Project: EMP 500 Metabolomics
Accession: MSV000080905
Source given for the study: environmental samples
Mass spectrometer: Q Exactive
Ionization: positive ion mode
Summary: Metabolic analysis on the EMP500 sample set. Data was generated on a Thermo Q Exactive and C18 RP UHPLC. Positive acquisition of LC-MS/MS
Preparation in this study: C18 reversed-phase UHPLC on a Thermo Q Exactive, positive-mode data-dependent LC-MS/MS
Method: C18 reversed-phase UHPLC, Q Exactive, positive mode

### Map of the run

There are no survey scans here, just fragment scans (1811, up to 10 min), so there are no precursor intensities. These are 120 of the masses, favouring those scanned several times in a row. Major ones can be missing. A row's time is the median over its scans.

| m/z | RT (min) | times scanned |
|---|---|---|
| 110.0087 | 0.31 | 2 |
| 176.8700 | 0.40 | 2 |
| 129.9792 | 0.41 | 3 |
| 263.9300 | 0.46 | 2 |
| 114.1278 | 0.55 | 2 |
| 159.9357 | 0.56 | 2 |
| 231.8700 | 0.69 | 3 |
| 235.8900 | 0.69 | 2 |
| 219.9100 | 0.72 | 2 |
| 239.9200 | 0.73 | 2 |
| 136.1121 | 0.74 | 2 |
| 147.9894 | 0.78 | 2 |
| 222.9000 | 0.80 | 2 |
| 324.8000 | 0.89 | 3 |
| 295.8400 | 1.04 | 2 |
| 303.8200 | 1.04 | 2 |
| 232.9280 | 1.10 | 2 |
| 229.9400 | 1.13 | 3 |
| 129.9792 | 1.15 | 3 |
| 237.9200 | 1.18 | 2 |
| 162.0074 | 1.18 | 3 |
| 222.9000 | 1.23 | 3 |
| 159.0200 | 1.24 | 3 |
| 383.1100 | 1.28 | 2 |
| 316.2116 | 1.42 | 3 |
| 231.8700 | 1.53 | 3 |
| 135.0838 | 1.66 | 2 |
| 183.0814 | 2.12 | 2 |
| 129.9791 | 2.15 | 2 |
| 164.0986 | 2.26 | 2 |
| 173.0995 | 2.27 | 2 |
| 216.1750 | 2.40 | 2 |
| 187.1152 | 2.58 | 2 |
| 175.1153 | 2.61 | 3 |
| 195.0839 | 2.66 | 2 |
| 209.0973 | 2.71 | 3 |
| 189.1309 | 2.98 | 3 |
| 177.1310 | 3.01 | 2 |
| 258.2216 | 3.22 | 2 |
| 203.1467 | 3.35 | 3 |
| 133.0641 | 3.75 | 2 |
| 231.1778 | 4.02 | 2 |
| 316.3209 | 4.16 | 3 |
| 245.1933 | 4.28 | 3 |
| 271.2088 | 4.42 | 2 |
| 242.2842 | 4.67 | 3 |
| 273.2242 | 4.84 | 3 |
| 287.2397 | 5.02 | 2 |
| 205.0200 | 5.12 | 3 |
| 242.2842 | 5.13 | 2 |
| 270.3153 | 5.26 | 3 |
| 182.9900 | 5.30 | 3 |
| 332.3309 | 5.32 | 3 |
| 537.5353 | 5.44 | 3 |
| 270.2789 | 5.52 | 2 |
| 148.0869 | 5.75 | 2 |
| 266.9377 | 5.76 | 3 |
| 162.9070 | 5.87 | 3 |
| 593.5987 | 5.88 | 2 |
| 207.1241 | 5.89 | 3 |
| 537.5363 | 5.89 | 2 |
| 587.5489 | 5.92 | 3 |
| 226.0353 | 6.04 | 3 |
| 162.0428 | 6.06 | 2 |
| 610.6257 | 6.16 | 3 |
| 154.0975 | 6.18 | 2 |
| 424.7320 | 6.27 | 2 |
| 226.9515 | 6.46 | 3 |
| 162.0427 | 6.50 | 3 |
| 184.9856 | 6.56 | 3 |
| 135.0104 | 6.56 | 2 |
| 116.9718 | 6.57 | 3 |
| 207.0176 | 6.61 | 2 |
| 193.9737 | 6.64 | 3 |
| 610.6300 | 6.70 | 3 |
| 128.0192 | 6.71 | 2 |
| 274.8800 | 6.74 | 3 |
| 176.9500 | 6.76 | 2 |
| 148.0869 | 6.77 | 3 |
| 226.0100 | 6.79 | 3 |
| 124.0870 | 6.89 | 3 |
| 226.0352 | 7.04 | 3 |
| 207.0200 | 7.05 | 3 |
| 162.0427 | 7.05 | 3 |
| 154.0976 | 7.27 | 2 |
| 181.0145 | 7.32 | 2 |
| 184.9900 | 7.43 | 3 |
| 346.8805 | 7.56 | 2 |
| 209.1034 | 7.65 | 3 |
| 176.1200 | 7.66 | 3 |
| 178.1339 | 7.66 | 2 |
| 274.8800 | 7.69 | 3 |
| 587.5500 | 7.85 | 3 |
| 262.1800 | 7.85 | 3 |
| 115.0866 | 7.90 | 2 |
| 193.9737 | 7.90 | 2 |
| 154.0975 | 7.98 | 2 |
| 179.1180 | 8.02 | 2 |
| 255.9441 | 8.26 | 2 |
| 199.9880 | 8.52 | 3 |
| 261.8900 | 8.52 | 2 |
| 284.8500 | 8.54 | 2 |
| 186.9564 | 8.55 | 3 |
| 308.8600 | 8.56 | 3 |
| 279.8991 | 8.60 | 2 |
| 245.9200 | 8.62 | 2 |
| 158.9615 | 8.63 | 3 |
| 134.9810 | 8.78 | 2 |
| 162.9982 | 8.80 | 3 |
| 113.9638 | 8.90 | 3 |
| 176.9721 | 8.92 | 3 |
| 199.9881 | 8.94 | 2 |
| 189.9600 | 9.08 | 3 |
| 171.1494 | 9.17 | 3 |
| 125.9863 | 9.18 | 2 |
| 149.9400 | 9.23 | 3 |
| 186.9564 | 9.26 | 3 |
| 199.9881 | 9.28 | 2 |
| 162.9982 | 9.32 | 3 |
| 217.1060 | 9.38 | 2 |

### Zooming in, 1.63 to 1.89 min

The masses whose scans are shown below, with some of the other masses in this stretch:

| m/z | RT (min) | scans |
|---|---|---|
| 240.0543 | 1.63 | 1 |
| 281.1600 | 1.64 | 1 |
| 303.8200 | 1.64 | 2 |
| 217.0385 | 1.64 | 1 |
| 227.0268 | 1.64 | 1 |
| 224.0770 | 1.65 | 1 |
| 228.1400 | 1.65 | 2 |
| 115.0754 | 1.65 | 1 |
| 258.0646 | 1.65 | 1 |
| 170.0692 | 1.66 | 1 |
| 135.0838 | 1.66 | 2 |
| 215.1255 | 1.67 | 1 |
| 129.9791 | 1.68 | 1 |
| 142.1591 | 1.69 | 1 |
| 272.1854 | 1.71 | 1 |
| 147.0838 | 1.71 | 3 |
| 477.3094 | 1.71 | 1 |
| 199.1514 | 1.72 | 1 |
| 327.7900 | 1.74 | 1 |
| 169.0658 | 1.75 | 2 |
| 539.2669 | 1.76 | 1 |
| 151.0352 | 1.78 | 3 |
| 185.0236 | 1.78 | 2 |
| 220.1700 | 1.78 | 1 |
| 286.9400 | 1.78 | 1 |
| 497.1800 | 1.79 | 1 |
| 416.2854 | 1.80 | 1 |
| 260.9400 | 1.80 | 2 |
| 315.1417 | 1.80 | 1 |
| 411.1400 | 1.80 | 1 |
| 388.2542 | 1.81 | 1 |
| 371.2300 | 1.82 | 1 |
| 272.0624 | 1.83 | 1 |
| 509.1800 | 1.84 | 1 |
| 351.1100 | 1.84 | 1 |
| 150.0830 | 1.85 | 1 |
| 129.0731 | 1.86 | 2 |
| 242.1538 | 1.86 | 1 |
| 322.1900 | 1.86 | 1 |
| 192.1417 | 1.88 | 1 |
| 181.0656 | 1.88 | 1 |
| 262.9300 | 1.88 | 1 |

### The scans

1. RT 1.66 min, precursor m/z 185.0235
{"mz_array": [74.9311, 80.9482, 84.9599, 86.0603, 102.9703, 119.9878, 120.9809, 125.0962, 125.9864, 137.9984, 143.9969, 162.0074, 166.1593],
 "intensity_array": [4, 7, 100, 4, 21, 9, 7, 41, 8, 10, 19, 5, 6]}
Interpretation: Likely calcium adduct ion: CaC5H9N2O3+. Confidence 0.53.

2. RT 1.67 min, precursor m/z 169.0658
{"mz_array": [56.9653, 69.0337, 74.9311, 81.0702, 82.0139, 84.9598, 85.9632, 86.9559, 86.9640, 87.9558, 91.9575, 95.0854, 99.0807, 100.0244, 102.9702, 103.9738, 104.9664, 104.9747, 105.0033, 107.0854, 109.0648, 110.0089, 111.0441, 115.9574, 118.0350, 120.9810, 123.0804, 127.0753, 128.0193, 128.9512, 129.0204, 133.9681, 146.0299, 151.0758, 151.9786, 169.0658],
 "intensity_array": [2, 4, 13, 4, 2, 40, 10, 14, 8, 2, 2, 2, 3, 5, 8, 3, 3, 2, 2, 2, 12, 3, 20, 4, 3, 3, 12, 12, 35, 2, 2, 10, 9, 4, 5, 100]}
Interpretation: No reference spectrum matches. No formula scored well. Low-mass fragments fit 95.0854 C7H11+.

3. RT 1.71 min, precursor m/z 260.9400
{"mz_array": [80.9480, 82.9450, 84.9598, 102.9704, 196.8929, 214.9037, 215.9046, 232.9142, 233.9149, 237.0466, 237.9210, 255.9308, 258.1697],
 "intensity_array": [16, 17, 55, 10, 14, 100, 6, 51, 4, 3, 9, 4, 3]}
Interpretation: Reads as inorganic or metal-containing ion. Confidence 0.80.

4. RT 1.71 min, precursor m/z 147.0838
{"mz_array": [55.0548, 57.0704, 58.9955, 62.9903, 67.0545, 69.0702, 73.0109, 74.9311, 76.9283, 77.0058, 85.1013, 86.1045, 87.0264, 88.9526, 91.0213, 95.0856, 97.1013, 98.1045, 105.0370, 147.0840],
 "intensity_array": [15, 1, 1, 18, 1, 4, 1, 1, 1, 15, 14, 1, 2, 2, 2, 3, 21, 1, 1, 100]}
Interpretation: C7H15OS+; most likely C7H14OS as [M+H]+. No structure assigned. Confidence 0.85.

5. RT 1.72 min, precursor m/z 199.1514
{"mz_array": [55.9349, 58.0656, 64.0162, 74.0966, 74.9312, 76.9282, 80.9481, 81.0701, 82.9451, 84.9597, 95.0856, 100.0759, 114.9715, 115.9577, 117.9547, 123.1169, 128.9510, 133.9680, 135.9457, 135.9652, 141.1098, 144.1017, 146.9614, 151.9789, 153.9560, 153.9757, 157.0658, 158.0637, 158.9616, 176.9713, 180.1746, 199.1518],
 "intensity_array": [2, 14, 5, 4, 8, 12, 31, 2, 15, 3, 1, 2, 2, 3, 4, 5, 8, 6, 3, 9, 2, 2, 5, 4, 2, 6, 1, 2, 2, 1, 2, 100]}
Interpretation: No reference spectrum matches. No formula scored well. Low-mass fragments fit 123.1169 C9H15+, 81.0701 C6H9+, 74.0966 C4H12N+, 58.0656 C3H8N+.

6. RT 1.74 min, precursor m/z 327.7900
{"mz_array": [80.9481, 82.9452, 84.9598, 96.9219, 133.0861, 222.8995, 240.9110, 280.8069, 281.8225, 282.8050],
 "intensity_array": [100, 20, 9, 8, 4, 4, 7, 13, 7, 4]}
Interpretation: Reads as inorganic or metal-containing ion. Confidence 0.80.

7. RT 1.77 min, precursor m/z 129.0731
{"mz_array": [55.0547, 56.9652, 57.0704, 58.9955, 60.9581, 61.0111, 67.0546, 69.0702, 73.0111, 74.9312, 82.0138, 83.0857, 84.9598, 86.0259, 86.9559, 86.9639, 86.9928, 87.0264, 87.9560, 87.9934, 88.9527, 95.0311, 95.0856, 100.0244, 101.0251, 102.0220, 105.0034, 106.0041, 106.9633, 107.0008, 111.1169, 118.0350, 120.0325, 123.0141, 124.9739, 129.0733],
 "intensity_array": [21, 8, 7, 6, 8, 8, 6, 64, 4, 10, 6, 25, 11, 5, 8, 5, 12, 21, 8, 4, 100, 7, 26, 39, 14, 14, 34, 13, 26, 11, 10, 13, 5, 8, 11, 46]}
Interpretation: Tentative composition C7H13S+. Some main peaks are unassigned, so the spectrum may be mixed.

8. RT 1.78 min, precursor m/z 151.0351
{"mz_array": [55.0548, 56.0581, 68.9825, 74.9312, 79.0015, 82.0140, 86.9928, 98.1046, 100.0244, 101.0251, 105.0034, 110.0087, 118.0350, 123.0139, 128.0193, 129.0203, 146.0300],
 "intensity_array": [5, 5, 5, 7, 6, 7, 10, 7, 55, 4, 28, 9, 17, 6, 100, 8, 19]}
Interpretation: Likely magnesium adduct ion: MgC5H7N2O2+. Confidence 0.79.

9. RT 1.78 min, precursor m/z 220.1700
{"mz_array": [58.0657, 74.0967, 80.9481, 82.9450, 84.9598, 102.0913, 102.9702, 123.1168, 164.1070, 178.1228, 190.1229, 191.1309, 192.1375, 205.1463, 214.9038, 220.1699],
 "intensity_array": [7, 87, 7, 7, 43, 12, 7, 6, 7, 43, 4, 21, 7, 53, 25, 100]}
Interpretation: C14H22NO+; most likely C14H21NO as [M+H]+. No structure assigned. Confidence 0.83.

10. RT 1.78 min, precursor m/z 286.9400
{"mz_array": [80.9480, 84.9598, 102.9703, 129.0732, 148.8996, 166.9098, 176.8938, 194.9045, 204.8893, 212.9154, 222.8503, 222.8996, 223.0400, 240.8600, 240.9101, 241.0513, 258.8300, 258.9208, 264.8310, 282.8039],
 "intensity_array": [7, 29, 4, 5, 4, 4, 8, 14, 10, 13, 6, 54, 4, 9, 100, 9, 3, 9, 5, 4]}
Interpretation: Reads as inorganic or metal-containing ion. Confidence 0.80.

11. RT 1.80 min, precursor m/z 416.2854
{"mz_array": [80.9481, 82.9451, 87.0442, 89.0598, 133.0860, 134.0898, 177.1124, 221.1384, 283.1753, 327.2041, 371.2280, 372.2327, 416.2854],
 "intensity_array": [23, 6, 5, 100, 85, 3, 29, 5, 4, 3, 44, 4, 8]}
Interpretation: C18H42NO9+; most likely C18H38O9 as [M+NH4]+. No structure assigned. Confidence 0.84. Likely class: Organooxygen compounds.
Possible structures for C18H38O9 [M+NH4]+ (probability): 3,6,9,12,15,18,21,24-octaoxahexacosan-1-ol, CCOCCOCCOCCOCCOCCOCCOCCOCCO 0.41; other 0.59

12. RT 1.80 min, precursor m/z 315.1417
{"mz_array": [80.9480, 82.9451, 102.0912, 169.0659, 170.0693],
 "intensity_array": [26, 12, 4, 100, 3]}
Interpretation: C14H28NaO2S2+; most likely C7H14OS as [2M+Na]+. No structure assigned. This ion alone may not settle the call. Confidence 0.72.

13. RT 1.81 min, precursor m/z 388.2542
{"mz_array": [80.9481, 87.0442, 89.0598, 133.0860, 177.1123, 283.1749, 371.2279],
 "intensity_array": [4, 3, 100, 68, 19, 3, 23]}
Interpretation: Octaethylene glycol, OCCOCCOCCOCCOCCOCCOCCOCCO; C16H34O9, [M+NH4]+. No standard was run. Confidence 0.90. Likely class: Organooxygen compounds.
Possible structures for C16H34O9 [M+NH4]+ (probability): Octaethylene glycol, OCCOCCOCCOCCOCCOCCOCCOCCO 0.90; other 0.10

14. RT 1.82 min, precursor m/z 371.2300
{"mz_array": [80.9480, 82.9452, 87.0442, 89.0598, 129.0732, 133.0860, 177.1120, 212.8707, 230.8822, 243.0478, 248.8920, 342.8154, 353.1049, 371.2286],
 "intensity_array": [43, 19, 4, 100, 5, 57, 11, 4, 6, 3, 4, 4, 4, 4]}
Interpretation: Appears at about the same time as scan 13, and together they fit one molecule, C16H34O9, as [M+NH4]+ there and [M+H]+ here. The ion is then C16H35O9+.

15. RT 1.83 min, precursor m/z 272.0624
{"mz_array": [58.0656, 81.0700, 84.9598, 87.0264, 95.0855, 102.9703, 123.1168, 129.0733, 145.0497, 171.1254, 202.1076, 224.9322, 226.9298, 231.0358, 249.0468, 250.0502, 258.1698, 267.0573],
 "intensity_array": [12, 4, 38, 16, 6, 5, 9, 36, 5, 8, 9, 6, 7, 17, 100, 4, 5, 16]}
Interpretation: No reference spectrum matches. No formula scored well. Low-mass fragments fit 58.0656 C3H8N+.

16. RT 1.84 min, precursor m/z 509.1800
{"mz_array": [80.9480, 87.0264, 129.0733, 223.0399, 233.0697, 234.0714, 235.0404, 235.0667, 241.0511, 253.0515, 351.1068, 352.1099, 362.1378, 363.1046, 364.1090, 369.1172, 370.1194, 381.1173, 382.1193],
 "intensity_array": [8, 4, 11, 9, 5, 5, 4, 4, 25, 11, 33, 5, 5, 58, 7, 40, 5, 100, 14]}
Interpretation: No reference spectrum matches. Candidate ion formulas, none certain: C20H33N2O11S+ 0.10.

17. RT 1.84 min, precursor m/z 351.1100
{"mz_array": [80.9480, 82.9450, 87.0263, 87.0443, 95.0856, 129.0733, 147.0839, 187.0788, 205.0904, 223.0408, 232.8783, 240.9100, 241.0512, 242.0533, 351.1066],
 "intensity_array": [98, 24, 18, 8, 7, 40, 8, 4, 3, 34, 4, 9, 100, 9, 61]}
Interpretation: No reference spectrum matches. No formula scored well. Low-mass fragments fit 95.0856 C7H11+, 87.0443 C4H7O2+.

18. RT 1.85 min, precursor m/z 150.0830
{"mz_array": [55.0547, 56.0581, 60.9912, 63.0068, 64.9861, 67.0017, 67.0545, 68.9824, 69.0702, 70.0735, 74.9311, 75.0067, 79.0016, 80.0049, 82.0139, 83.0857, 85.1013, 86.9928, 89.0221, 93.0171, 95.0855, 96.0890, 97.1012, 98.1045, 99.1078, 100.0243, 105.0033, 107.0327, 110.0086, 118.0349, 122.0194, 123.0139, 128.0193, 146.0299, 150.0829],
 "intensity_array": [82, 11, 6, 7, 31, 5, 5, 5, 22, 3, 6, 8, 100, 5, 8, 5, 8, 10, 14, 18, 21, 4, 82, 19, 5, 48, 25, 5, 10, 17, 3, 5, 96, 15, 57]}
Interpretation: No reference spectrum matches. No formula scored well.

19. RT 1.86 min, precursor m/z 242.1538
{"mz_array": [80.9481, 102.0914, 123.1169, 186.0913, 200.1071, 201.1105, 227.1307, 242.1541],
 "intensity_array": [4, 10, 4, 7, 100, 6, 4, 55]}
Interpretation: Appears at about the same time as scan 9, and together they fit one molecule, C14H21NO, as [M+H]+ there and [M+Na]+ here. Going by this scan only: Composition C16H20NO+; not identified further. Confidence 0.99.

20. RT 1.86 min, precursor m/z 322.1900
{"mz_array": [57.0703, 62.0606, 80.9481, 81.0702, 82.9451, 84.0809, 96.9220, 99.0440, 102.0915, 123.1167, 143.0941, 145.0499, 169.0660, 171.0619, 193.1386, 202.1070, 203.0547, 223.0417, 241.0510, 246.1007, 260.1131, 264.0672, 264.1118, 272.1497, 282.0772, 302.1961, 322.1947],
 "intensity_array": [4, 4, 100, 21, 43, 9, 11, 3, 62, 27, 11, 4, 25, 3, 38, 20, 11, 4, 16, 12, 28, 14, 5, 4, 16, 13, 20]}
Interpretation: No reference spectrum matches. No formula scored well. Low-mass fragments fit 123.1167 C9H15+, 84.0809 C5H10N+, 81.0702 C6H9+.

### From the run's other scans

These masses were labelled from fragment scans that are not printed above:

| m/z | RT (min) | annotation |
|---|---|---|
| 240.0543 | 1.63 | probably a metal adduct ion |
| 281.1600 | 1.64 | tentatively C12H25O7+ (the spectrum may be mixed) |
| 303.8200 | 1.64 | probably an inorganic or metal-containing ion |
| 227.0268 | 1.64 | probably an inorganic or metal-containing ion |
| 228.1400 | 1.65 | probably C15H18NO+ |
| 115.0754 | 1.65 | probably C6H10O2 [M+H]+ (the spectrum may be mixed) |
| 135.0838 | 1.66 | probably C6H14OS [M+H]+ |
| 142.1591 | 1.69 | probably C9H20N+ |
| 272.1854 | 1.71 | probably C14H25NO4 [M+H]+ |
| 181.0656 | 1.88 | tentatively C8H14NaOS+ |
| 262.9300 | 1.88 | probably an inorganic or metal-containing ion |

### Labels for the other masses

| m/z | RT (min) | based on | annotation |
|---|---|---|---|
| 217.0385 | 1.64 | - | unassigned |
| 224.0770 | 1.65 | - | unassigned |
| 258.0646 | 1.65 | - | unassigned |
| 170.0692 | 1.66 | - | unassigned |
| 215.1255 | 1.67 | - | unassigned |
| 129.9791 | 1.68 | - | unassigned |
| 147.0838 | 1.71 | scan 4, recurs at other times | probably C7H14OS [M+H]+ (perhaps background, or a peak's tail) |
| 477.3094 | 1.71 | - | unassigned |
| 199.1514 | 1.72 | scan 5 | unassigned |
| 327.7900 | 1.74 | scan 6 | probably an inorganic or metal-containing ion |
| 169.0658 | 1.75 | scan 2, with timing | probably [M+Na]+ of the molecule that gives 315.1417 (C7H14OS) |
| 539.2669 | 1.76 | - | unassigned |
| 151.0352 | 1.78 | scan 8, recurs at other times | probably a magnesium adduct ion (perhaps background, or a peak's tail) |
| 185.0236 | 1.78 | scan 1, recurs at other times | probably a calcium adduct ion (perhaps background, or a peak's tail) |
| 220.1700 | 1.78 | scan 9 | probably C14H21NO [M+H]+ |
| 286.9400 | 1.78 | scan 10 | probably an inorganic or metal-containing ion |
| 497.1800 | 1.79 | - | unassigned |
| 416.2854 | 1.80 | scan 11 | probably C18H38O9 [M+NH4]+ |
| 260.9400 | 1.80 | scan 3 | probably an inorganic or metal-containing ion |
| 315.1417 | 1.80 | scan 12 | probably C7H14OS [2M+Na]+ |
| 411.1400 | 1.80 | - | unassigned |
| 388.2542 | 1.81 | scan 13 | Octaethylene glycol, C16H34O9 [M+NH4]+, usually a lab contaminant |
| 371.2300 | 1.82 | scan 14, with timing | probably [M+H]+ of the molecule that gives 388.2542 (Octaethylene glycol), usually a lab contaminant |
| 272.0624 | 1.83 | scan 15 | unassigned |
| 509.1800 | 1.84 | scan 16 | unassigned |
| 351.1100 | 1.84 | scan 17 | unassigned |
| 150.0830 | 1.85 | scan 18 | unassigned |
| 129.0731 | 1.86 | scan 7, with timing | probably [M+H-H2O]+ of the molecule that gives 315.1417 (C7H14OS) |
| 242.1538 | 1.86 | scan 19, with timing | C16H20NO+, though it may just be [M+Na]+ of the molecule that gives 220.1700 (C14H21NO) |
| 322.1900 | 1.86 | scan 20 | unassigned |
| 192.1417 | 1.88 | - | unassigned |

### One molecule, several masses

- At 1.80 min, 3 masses probably come from one molecule, C7H14OS: 315.1417 [2M+Na]+, 169.0658 [M+Na]+ and 129.0731 [M+H-H2O]+.
- At 1.81 min, 2 masses probably come from one molecule, Octaethylene glycol (C16H34O9), usually a lab contaminant: 388.2542 [M+NH4]+ and 371.2300 [M+H]+.